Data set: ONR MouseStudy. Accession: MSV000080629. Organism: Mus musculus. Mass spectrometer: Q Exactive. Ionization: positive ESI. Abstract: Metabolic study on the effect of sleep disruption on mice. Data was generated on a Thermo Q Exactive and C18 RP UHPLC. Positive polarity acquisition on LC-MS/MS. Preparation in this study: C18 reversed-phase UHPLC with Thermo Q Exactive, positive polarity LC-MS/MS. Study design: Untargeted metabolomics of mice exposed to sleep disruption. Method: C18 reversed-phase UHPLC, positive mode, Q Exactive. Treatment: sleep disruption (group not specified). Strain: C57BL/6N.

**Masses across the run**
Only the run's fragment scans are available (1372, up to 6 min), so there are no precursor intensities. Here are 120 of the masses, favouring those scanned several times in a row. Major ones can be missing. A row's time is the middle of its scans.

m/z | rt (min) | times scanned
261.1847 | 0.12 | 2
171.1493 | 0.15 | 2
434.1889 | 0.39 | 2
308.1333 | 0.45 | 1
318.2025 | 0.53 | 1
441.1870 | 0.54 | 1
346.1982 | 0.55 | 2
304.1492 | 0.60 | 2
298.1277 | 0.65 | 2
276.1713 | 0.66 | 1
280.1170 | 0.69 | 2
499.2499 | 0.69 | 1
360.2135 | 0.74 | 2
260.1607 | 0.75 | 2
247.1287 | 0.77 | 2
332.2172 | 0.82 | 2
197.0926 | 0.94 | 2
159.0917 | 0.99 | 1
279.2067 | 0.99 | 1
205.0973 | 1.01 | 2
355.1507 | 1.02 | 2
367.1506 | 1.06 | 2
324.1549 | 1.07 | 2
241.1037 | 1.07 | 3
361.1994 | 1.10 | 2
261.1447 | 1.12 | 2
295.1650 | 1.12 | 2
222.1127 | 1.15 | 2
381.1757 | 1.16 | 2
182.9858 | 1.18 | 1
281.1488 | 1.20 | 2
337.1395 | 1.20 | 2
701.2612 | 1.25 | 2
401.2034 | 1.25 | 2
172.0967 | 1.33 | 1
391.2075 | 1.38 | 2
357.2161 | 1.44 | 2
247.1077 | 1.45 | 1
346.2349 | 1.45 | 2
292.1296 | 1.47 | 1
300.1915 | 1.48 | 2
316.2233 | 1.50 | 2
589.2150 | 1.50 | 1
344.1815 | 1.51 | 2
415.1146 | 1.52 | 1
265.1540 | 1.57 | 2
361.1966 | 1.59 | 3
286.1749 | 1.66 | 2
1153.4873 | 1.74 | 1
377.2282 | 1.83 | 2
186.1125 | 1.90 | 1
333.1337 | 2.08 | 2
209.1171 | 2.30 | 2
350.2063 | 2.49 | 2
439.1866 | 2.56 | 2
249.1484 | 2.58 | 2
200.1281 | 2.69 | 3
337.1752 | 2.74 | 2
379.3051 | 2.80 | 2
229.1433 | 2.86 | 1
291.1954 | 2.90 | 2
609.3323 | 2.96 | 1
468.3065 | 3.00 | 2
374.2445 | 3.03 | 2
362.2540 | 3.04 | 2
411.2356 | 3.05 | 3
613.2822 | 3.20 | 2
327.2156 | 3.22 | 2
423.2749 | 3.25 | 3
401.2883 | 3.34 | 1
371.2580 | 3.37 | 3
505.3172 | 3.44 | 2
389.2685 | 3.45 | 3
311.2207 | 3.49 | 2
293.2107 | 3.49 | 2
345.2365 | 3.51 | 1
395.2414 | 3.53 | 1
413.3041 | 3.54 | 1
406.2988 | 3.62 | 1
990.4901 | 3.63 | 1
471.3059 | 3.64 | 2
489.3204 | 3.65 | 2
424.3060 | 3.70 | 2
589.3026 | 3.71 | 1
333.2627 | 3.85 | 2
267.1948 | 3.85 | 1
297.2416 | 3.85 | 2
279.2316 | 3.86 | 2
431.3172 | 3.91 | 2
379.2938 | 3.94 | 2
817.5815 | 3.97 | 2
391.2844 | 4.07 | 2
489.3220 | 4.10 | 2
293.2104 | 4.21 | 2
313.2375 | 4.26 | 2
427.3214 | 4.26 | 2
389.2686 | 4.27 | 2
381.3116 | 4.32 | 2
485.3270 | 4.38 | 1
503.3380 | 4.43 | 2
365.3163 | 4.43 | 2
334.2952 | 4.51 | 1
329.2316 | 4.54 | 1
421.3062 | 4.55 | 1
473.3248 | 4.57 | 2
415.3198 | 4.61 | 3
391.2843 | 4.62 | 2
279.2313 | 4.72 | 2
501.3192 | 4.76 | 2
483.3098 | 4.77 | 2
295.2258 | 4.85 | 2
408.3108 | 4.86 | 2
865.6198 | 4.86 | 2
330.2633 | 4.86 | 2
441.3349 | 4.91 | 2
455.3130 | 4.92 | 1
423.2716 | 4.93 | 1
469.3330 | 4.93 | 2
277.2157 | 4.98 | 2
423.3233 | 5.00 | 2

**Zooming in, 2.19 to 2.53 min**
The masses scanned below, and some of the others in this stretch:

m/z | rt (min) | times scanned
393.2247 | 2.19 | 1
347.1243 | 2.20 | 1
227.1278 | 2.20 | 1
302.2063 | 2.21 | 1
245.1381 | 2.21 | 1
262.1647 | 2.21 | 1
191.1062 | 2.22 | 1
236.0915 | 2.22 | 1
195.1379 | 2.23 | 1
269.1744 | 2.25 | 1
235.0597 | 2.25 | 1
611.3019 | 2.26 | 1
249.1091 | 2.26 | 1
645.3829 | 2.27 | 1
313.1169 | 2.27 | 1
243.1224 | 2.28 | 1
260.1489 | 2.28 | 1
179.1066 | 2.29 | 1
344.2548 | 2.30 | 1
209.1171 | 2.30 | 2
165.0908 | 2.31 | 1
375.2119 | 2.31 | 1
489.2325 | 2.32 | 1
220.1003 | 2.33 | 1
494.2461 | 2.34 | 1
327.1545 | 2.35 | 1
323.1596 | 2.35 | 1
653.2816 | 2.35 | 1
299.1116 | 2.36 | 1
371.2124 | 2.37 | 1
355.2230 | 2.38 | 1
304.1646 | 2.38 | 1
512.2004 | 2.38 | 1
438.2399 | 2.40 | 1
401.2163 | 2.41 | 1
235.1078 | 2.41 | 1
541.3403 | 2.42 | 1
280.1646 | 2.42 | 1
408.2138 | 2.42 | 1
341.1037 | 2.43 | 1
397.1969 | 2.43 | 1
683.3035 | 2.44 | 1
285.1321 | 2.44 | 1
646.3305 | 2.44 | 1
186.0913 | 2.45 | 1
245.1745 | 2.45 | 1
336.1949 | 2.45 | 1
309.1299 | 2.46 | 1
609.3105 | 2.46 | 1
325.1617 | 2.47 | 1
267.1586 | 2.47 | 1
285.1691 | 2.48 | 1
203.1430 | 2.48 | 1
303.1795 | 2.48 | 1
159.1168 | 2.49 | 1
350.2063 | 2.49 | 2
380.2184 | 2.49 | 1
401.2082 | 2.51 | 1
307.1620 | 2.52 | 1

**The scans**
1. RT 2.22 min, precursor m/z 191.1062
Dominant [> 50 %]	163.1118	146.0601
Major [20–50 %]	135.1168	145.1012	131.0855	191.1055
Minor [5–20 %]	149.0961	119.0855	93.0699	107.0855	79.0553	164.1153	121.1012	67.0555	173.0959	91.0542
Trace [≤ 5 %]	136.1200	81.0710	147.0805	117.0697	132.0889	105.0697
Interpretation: Composition C12H15O2+; not identified further. (p = 0.99).
Fragment ions:
- 191.1055 C12H15O2+ precursor
- 173.0959 C12H13O+
- 163.1118 C11H15O+
- 149.0961 C10H13O+
- 147.0805 C10H11O+
- 145.1012 C11H13+
- 135.1168 C10H15+
- 131.0855 C10H11+
- 119.0855 C9H11+
- 117.0697 C9H9+
- 107.0855 C8H11+
- 93.0699 C7H9+
- 91.0542 C7H7+
- 81.0710 C6H9+
- 79.0553 C6H7+

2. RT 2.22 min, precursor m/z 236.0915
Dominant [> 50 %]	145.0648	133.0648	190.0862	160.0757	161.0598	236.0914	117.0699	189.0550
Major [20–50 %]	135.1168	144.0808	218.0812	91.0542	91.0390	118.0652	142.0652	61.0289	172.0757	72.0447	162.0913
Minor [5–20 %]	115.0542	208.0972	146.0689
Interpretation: Ion C12H14NO4+, likely [M+H]+ of C12H13NO4; structure open. (p = 0.82).
Fragment ions:
- 236.0914 C12H14NO4+ precursor
- 218.0812 C12H12NO3+
- 208.0972 C11H14NO3+
- 190.0862 C11H12NO2+
- 189.0550 C11H9O3+
- 172.0757 C11H10NO+
- 162.0913 C10H12NO+
- 161.0598 C10H9O2+
- 160.0757 C10H10NO+
- 145.0648 C10H9O+
- 144.0808 C10H10N+
- 142.0652 C10H8N+
- 133.0648 C9H9O+
- 118.0652 C8H8N+
- 117.0699 C9H9+
- 115.0542 C9H7+
- 91.0542 C7H7+
- 91.0390 C3H7O3+
- 72.0447 C3H6NO+
- 61.0289 C2H5O2+

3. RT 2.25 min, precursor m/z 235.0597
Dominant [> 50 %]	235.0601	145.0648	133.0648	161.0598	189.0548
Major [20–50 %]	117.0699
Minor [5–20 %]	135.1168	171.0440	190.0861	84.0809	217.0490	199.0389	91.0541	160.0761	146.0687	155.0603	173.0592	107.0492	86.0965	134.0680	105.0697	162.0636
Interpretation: Best formula C12H10O5 as [M+H]+; not identified further.
Fragment ions:
- 235.0601 C12H11O5+ precursor
- 217.0490 C12H9O4+
- 199.0389 C12H7O3+
- 189.0548 C11H9O3+
- 173.0592 C11H9O2+
- 171.0440 C11H7O2+
- 161.0598 C10H9O2+
- 145.0648 C10H9O+
- 133.0648 C9H9O+
- 117.0699 C9H9+
- 107.0492 C7H7O+
- 105.0697 C8H9+
- 91.0541 C7H7+

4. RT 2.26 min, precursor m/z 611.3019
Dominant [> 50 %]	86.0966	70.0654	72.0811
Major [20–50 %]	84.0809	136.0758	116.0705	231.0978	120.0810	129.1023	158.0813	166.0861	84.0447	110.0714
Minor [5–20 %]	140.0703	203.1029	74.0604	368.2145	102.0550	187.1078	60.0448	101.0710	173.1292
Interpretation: Low-mass fragments fit 120.0810 C8H10N+, 116.0705 C5H10NO2+, 102.0550 C4H8NO2+, 101.0710 C4H9N2O+, 86.0966 C5H12N+, 84.0809 C5H10N+, 84.0447 C4H6NO+, 74.0604 C3H8NO+, 72.0811 C4H10N+, 70.0654 C4H8N+, 60.0448 C2H6NO+. Commonly read as 120.0810 (phenylalanine immonium), 86.0966 (leucine or isoleucine immonium), 84.0809 (lysine or pipecolate immonium), though other structures fit.

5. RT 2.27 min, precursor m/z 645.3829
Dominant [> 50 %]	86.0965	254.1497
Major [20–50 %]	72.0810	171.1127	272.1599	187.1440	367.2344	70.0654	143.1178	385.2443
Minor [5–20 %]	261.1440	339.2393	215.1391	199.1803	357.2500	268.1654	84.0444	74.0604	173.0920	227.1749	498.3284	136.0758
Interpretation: Ion C29H53N6O10+, likely [M+H]+ of C29H52N6O10; structure open. (p = 0.76).
Fragment ions:
- 357.2500 C17H33N4O4+
- 272.1599 C12H22N3O4+
- 268.1654 C13H22N3O3+
- 254.1497 C12H20N3O3+
- 227.1749 C12H23N2O2+
- 215.1391 C10H19N2O3+
- 199.1803 C11H23N2O+
- 187.1440 C9H19N2O2+
- 173.0920 C7H13N2O3+
- 171.1127 C8H15N2O2+
- 143.1178 C7H15N2O+
- 136.0758 C8H10NO+
- 86.0965 C5H12N+
- 84.0444 C4H6NO+
- 74.0604 C3H8NO+
- 72.0810 C4H10N+
- 70.0654 C4H8N+

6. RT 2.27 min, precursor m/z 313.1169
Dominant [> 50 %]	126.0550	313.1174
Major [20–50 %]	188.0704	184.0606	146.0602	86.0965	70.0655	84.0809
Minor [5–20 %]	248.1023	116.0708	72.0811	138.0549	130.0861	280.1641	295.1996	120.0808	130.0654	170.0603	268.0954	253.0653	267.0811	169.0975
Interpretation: Ion C17H17N2O4+, likely [M+H]+ of C17H16N2O4; structure open. (p = 0.96).
Fragment ions:
- 313.1174 C17H17N2O4+ precursor
- 268.0954 C16H14NO3+
- 188.0704 C11H10NO2+
- 184.0606 C8H10NO4+
- 170.0603 C11H8NO+
- 146.0602 C9H8NO+
- 138.0549 C7H8NO2+
- 130.0654 C9H8N+
- 126.0550 C6H8NO2+
- 120.0808 C8H10N+
- 116.0708 C5H10NO2+
- 84.0809 C5H10N+
- 72.0811 C4H10N+
- 70.0655 C4H8N+
Structure candidates for C17H16N2O4 [M+H]+, most likely first:
- Calipyridone C, Cc1cc(O)cc(=O)n1C(Cc1c[nH]c2ccccc12)C(=O)O: 50%
- 2-(2,6-dihydroxyanilino)-3-(1H-indol-3-yl)propanoic acid, O=C(O)C(Cc1c[nH]c2ccccc12)Nc1c(O)cccc1O: 3%
- none of these: 47%

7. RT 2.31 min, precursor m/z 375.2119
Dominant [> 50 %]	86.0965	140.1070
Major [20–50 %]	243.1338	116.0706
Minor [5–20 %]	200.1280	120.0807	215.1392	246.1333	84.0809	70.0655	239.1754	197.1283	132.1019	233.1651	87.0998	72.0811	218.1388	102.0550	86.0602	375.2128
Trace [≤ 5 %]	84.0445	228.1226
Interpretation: Formula candidates: C17H31N2O7+, score 0.75. If right, neutral C17H30N2O7, [M+H]+. Assuming C17H31N2O7+: fragments: 246.1333 C11H20NO5+, 243.1338 C11H19N2O4+, 239.1754 C13H23N2O2+, 233.1651 C14H21N2O+, 228.1226 C11H18NO4+, 218.1388 C10H20NO4+, 215.1392 C10H19N2O3+, 200.1280 C10H18NO3+, 197.1283 C10H17N2O2+, 140.1070 C8H14NO+, 132.1019 C6H14NO2+, 120.0807 C8H10N+, 116.0706 C5H10NO2+, 102.0550 C4H8NO2+, 86.0965 C5H12N+, 86.0602 C4H8NO+, 84.0809 C5H10N+, 84.0445 C4H6NO+, 72.0811 C4H10N+, 70.0655 C4H8N+.

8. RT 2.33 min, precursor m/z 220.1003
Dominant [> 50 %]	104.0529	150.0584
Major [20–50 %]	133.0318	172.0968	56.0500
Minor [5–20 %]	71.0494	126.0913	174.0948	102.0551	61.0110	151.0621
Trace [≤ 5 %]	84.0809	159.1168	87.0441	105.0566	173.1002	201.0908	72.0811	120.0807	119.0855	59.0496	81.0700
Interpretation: Neutral formula C9H17NO3S ([M+H]+); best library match Met-C4:0, SMILES CCCC(=O)NC(CCSC)C(=O)O. A positional isomer or stereoisomer could give the same spectrum.
Fragment ions:
- 174.0948 C8H16NOS+
- 172.0968 C8H14NO3+
- 150.0584 C5H12NO2S+ from *NC(CCSC)C(=O)O
- 133.0318 C5H9O2S+ from *C(CCSC)C(=O)O
- 126.0913 C7H12NO+
- 104.0529 C4H10NS+
- 102.0551 C4H8NO2+
- 71.0494 C4H7O+ from *C(=O)CCC
- 61.0110 C2H5S+
- 56.0500 C3H6N+

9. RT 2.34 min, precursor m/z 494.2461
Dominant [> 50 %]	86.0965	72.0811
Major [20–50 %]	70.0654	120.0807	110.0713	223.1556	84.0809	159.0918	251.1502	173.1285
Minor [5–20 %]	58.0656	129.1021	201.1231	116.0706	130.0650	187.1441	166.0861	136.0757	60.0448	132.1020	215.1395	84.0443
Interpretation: Low-mass fragments fit 130.0650 C9H8N+, 120.0807 C8H10N+, 116.0706 C5H10NO2+, 86.0965 C5H12N+, 84.0809 C5H10N+, 84.0443 C4H6NO+, 72.0811 C4H10N+, 70.0654 C4H8N+, 60.0448 C2H6NO+, 58.0656 C3H8N+. Commonly read as 120.0807 (phenylalanine immonium), 86.0965 (leucine or isoleucine immonium), 84.0809 (lysine or pipecolate immonium), though other structures fit.

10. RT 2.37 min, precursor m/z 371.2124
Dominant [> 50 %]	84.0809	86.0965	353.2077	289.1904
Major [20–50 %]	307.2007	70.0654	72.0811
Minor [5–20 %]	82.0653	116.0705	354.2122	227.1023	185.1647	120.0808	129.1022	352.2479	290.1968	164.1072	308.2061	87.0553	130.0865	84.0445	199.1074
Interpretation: Low-mass fragments fit 120.0808 C8H10N+, 116.0705 C5H10NO2+, 87.0553 C3H7N2O+, 86.0965 C5H12N+, 84.0809 C5H10N+, 84.0445 C4H6NO+, 82.0653 C5H8N+, 72.0811 C4H10N+, 70.0654 C4H8N+. Commonly read as 86.0965 (leucine or isoleucine immonium), 84.0809 (lysine or pipecolate immonium), 70.0654 (proline immonium), though other structures fit.

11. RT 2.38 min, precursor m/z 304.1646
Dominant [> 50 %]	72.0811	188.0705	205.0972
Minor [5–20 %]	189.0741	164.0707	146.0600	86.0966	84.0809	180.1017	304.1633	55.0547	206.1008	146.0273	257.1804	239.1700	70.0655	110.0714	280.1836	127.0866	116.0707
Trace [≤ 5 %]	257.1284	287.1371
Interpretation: [M+H]+ of Val-trp (C16H21N3O3); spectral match. CC(C)C(N)C(=O)NC(Cc1c[nH]c2ccccc12)C(=O)O No standard was run, so an isomer is possible. Belongs to Organic acids and derivatives > Carboxylic acids and derivatives.
Fragment ions:
- 304.1633 C16H22N3O3+ precursor
- 287.1371 C16H19N2O3+
- 205.0972 C11H13N2O2+ from *NC(Cc1c[nH]c2ccccc12)C(=O)O
- 188.0705 C11H10NO2+ from *C(Cc1c[nH]c2ccccc12)C(=O)O
- 180.1017 C10H14NO2+
- 146.0600 C9H8NO+
- 127.0866 C6H11N2O+
- 116.0707 C5H10NO2+
- 110.0714 C5H8N3+
- 86.0966 C5H12N+
- 84.0809 C5H10N+
- 72.0811 C4H10N+ valine immonium
- 70.0655 C4H8N+
- 55.0547 C4H7+

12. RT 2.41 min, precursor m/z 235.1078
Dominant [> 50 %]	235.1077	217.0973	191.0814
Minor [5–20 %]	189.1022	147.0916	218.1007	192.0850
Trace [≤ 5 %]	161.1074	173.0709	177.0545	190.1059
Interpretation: Composition C12H15N2O3+; not identified further. (p = 1.00).
Fragment ions:
- 235.1077 C12H15N2O3+ precursor
- 217.0973 C12H13N2O2+
- 191.0814 C10H11N2O2+
- 189.1022 C11H13N2O+
- 173.0709 C10H9N2O+
- 161.1074 C10H13N2+
- 147.0916 C9H11N2+

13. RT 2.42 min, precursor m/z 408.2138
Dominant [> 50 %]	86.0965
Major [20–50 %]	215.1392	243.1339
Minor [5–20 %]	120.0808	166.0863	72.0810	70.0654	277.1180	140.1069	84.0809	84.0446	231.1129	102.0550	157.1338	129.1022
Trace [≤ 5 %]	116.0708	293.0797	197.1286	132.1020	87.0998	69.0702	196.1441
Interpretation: Tentatively Ile-Glu-Phe, CCC(C)C(N)C(=O)NC(CCC(=O)O)C(=O)NC(Cc1ccccc1)C(=O)O or a related isomer (C20H29N3O6, [M+H]+). (p = 0.52).
Fragment ions:
- 277.1180 C14H17N2O4+
- 243.1339 C11H19N2O4+
- 231.1129 C13H15N2O2+
- 215.1392 C10H19N2O3+
- 197.1286 C10H17N2O2+
- 166.0863 C9H12NO2+
- 157.1338 C8H17N2O+
- 140.1069 C8H14NO+
- 132.1020 C6H14NO2+
- 129.1022 C6H13N2O+
- 120.0808 C8H10N+
- 116.0708 C5H10NO2+
- 102.0550 C4H8NO2+
- 86.0965 C5H12N+
- 84.0809 C5H10N+
- 84.0446 C4H6NO+
- 72.0810 C4H10N+
- 70.0654 C4H8N+
Structure candidates for C20H29N3O6 [M+H]+, most likely first:
- Ile-Glu-Phe, CCC(C)C(N)C(=O)NC(CCC(=O)O)C(=O)NC(Cc1ccccc1)C(=O)O: 34%
- Leu-Glu-Phe, CC(C)CC(N)C(=O)NC(CCC(=O)O)C(=O)NC(Cc1ccccc1)C(=O)O: 9%
- Glu-Ile-Phe, CCC(C)C(NC(=O)C(N)CCC(=O)O)C(=O)NC(Cc1ccccc1)C(=O)O: 4%
- none of these: 53%

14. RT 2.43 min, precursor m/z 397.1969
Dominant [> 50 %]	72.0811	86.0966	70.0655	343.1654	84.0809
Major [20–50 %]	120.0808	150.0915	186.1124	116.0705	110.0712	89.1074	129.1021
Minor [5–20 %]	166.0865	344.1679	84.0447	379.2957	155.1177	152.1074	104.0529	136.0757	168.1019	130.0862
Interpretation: Ion C19H29N2O7+, likely [M+H]+ of C19H28N2O7; structure open. (p = 0.89).
Fragment ions:
- 343.1654 C19H23N2O4+
- 186.1124 C9H16NO3+
- 168.1019 C9H14NO2+
- 166.0865 C9H12NO2+
- 155.1177 C8H15N2O+
- 152.1074 C9H14NO+
- 150.0915 C9H12NO+
- 136.0757 C8H10NO+
- 130.0862 C6H12NO2+
- 129.1021 C6H13N2O+
- 120.0808 C8H10N+
- 116.0705 C5H10NO2+
- 89.1074 C4H13N2+
- 86.0966 C5H12N+
- 84.0809 C5H10N+
- 84.0447 C4H6NO+
- 72.0811 C4H10N+
- 70.0655 C4H8N+

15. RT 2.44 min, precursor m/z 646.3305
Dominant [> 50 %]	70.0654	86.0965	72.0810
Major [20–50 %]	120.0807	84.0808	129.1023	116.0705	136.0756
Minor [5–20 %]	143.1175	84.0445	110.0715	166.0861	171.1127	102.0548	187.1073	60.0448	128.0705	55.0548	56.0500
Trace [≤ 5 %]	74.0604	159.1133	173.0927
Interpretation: Low-mass fragments fit 120.0807 C8H10N+, 116.0705 C5H10NO2+, 102.0548 C4H8NO2+, 86.0965 C5H12N+, 84.0808 C5H10N+, 84.0445 C4H6NO+, 72.0810 C4H10N+, 70.0654 C4H8N+, 60.0448 C2H6NO+, 56.0500 C3H6N+, 55.0548 C4H7+. Commonly read as 120.0807 (phenylalanine immonium), 86.0965 (leucine or isoleucine immonium), 84.0808 (lysine or pipecolate immonium), though other structures fit.

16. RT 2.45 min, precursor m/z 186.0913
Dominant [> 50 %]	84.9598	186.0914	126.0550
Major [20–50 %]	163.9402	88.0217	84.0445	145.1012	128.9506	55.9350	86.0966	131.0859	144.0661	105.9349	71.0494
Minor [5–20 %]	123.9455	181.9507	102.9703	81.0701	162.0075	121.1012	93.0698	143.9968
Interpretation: Low-mass fragments fit 131.0859 C10H11+, 93.0698 C7H9+.

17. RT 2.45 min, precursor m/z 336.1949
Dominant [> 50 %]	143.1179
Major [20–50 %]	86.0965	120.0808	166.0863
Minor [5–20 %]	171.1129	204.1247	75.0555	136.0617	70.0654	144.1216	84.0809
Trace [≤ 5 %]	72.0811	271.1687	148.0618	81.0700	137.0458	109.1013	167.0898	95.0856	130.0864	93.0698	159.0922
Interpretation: Low-mass fragments fit 120.0808 C8H10N+, 86.0965 C5H12N+, 84.0809 C5H10N+, 75.0555 C2H7N2O+, 70.0654 C4H8N+. Commonly read as 120.0808 (phenylalanine immonium), 86.0965 (leucine or isoleucine immonium), though other structures fit.

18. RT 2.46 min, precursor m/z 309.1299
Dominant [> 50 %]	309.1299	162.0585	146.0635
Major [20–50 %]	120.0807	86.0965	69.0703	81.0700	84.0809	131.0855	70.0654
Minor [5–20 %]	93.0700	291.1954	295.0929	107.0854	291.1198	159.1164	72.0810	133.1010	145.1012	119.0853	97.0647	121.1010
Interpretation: Neutral losses: H2O to 291.1198. Low-mass fragments fit 159.1164 C12H15+, 145.1012 C11H13+, 133.1010 C10H13+, 131.0855 C10H11+, 120.0807 C8H10N+, 119.0853 C9H11+, 107.0854 C8H11+, 93.0700 C7H9+, 86.0965 C5H12N+, 84.0809 C5H10N+, 81.0700 C6H9+, 72.0810 C4H10N+, 70.0654 C4H8N+, 69.0703 C5H9+. Commonly read as 120.0807 (phenylalanine immonium), 86.0965 (leucine or isoleucine immonium), 84.0809 (lysine or pipecolate immonium), though other structures fit. Formula candidates: C12H25N2O3S2+, score 0.41.

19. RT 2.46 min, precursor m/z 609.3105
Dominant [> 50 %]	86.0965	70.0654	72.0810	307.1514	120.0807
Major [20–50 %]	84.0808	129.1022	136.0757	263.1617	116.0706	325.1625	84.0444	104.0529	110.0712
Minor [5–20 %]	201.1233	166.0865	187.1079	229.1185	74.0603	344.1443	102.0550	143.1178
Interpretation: Low-mass fragments fit 120.0807 C8H10N+, 116.0706 C5H10NO2+, 102.0550 C4H8NO2+, 86.0965 C5H12N+, 84.0808 C5H10N+, 84.0444 C4H6NO+, 74.0603 C3H8NO+, 72.0810 C4H10N+, 70.0654 C4H8N+. Commonly read as 120.0807 (phenylalanine immonium), 86.0965 (leucine or isoleucine immonium), 84.0808 (lysine or pipecolate immonium), though other structures fit.

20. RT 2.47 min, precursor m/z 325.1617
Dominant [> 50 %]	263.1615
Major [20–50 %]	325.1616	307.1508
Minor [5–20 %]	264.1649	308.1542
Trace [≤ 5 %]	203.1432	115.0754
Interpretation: Ion C15H26NaO6+, likely [M+Na]+ of C15H26O6; structure open. (p = 0.98).
Fragment ions:
- 325.1616 C15H26NaO6+ precursor
- 307.1508 C15H24NaO5+
- 263.1615 C14H24NaO3+

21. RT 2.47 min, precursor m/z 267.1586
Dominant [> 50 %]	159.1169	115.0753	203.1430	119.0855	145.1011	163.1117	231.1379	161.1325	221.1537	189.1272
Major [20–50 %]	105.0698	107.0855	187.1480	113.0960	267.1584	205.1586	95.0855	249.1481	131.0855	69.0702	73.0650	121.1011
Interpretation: Composition C15H23O4+; not identified further. (p = 1.00).
Fragment ions:
- 267.1584 C15H23O4+ precursor
- 249.1481 C15H21O3+
- 231.1379 C15H19O2+
- 221.1537 C14H21O2+
- 205.1586 C14H21O+
- 203.1430 C14H19O+
- 189.1272 C13H17O+
- 187.1480 C14H19+
- 163.1117 C11H15O+
- 161.1325 C12H17+
- 159.1169 C12H15+
- 145.1011 C11H13+
- 131.0855 C10H11+
- 119.0855 C9H11+
- 115.0753 C6H11O2+
- 113.0960 C7H13O+
- 107.0855 C8H11+
- 105.0698 C8H9+
- 95.0855 C7H11+
- 73.0650 C4H9O+
- 69.0702 C5H9+

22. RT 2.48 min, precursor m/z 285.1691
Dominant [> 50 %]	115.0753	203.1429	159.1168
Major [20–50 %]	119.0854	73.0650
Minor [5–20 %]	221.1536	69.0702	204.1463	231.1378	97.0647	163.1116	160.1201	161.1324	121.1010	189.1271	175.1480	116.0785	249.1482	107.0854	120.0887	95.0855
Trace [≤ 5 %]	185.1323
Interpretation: Composition C15H25O5+; not identified further. (p = 0.99).
Fragment ions:
- 249.1482 C15H21O3+
- 231.1378 C15H19O2+
- 221.1536 C14H21O2+
- 203.1429 C14H19O+
- 189.1271 C13H17O+
- 185.1323 C14H17+
- 175.1480 C13H19+
- 163.1116 C11H15O+
- 161.1324 C12H17+
- 159.1168 C12H15+
- 119.0854 C9H11+
- 115.0753 C6H11O2+
- 107.0854 C8H11+
- 97.0647 C6H9O+
- 95.0855 C7H11+
- 73.0650 C4H9O+
- 69.0702 C5H9+

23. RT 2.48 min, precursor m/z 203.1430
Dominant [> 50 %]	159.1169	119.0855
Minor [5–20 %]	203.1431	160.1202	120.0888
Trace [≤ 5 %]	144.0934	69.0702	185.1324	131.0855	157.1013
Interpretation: Composition C14H19O+; not identified further. Possibly formed in the source. (p = 0.99).
Fragment ions:
- 203.1431 C14H19O+ precursor
- 159.1169 C12H15+
- 119.0855 C9H11+

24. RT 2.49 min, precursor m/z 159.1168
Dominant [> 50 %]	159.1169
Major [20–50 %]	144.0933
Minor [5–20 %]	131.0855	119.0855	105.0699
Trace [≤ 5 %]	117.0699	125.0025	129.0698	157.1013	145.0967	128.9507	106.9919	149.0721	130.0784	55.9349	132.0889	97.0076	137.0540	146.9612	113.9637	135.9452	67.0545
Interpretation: Composition C12H15+; not identified further. (p = 0.92).
Fragment ions:
- 159.1169 C12H15+ precursor
- 144.0933 C11H12+•
- 131.0855 C10H11+
- 129.0698 C10H9+
- 119.0855 C9H11+
- 117.0699 C9H9+
- 105.0699 C8H9+
- 67.0545 C5H7+

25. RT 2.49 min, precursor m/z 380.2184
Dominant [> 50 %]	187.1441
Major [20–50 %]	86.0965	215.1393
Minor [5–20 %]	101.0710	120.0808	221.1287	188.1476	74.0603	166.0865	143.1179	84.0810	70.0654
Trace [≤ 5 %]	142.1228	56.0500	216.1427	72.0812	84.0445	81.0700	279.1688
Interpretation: Ion C19H30N3O5+, likely [M+H]+ of C19H29N3O5; structure open. (p = 0.98). Class: Polypeptides.
Fragment ions:
- 221.1287 C12H17N2O2+
- 215.1393 C10H19N2O3+
- 187.1441 C9H19N2O2+
- 166.0865 C9H12NO2+
- 143.1179 C7H15N2O+
- 142.1228 C8H16NO+
- 120.0808 C8H10N+
- 101.0710 C4H9N2O+
- 86.0965 C5H12N+
- 84.0810 C5H10N+
- 74.0603 C3H8NO+
- 70.0654 C4H8N+
Structure candidates for C19H29N3O5 [M+H]+, most likely first:
- Thr-Ile-Phe, CCC(C)C(NC(=O)C(N)C(C)O)C(=O)NC(Cc1ccccc1)C(=O)O: 44%
- Thr-Leu-Phe, CC(C)CC(NC(=O)C(N)C(C)O)C(=O)NC(Cc1ccccc1)C(=O)O: 7%
- none of these: 49%

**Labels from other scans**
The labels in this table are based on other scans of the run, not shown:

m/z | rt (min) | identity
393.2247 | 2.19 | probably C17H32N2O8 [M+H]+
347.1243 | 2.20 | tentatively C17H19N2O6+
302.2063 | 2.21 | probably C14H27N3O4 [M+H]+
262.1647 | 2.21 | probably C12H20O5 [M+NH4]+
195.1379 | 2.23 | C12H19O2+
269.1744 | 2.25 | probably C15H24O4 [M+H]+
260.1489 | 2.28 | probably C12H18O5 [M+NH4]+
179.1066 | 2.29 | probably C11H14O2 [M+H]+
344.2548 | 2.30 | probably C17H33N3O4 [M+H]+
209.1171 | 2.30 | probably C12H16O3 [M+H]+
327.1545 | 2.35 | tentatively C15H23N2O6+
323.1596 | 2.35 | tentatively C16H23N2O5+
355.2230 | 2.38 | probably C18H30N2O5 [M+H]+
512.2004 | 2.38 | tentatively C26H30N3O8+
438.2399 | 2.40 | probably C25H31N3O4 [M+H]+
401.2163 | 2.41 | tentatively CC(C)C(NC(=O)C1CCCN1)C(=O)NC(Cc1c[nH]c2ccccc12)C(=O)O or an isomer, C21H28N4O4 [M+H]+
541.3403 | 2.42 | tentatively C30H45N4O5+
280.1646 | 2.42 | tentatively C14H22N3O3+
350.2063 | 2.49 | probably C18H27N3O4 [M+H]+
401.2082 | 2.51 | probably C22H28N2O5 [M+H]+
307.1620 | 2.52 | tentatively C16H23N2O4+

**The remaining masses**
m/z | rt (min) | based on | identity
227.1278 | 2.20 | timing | probably [M+H-H2O]+ of the molecule that gives 262.1647 (C12H20O5)
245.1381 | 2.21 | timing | probably [M+H]+ of the molecule that gives 262.1647 (C12H20O5)
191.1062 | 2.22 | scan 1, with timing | probably [M+H-H2O]+ of the molecule that gives 209.1171 (C12H16O3)
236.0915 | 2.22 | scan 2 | probably C12H13NO4 [M+H]+
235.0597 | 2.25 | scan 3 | probably C12H10O5 [M+H]+
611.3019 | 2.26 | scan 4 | not assigned
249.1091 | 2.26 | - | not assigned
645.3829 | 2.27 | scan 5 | probably C29H52N6O10 [M+H]+
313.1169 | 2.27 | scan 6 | probably C17H16N2O4 [M+H]+
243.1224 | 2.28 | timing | probably [M+H]+ of the molecule that gives 260.1489 (C12H18O5)
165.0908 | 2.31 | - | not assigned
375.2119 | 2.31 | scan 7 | not assigned
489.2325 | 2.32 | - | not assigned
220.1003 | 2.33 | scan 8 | putatively Met-C4:0, C9H17NO3S [M+H]+
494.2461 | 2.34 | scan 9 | not assigned
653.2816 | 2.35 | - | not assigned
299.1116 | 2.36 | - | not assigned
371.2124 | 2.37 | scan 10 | not assigned
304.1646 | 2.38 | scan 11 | putatively Val-trp, C16H21N3O3 [M+H]+
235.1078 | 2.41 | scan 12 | C12H15N2O3+
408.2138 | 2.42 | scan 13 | tentatively Ile-Glu-Phe or an isomer, C20H29N3O6 [M+H]+
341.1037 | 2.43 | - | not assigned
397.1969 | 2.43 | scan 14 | probably C19H28N2O7 [M+H]+
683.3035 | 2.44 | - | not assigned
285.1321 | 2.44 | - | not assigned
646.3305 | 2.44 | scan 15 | not assigned
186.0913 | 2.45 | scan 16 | not assigned
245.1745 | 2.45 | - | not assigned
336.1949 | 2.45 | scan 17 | not assigned
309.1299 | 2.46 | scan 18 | not assigned
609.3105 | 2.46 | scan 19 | not assigned
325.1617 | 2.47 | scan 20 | probably C15H26O6 [M+Na]+
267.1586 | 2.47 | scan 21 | C15H23O4+
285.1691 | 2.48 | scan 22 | C15H25O5+
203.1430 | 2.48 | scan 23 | C14H19O+
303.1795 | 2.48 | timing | probably [M+H]+ of the molecule that gives 325.1617 (C15H26O6)
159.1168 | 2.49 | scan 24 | C12H15+
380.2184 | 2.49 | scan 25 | probably C19H29N3O5 [M+H]+

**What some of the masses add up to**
- At 2.21 min, 3 masses probably come from one molecule, C12H20O5: 262.1647 [M+NH4]+, 245.1381 [M+H]+ and 227.1278 [M+H-H2O]+.
- At 2.28 min, 2 masses probably come from one molecule, C12H18O5: 260.1489 [M+NH4]+ and 243.1224 [M+H]+.
- At 2.30 min, 2 masses probably come from one molecule, C12H16O3: 209.1171 [M+H]+ and 191.1062 [M+H-H2O]+.
- At 2.47 min, 2 masses probably come from one molecule, C15H26O6: 325.1617 [M+Na]+ and 303.1795 [M+H]+.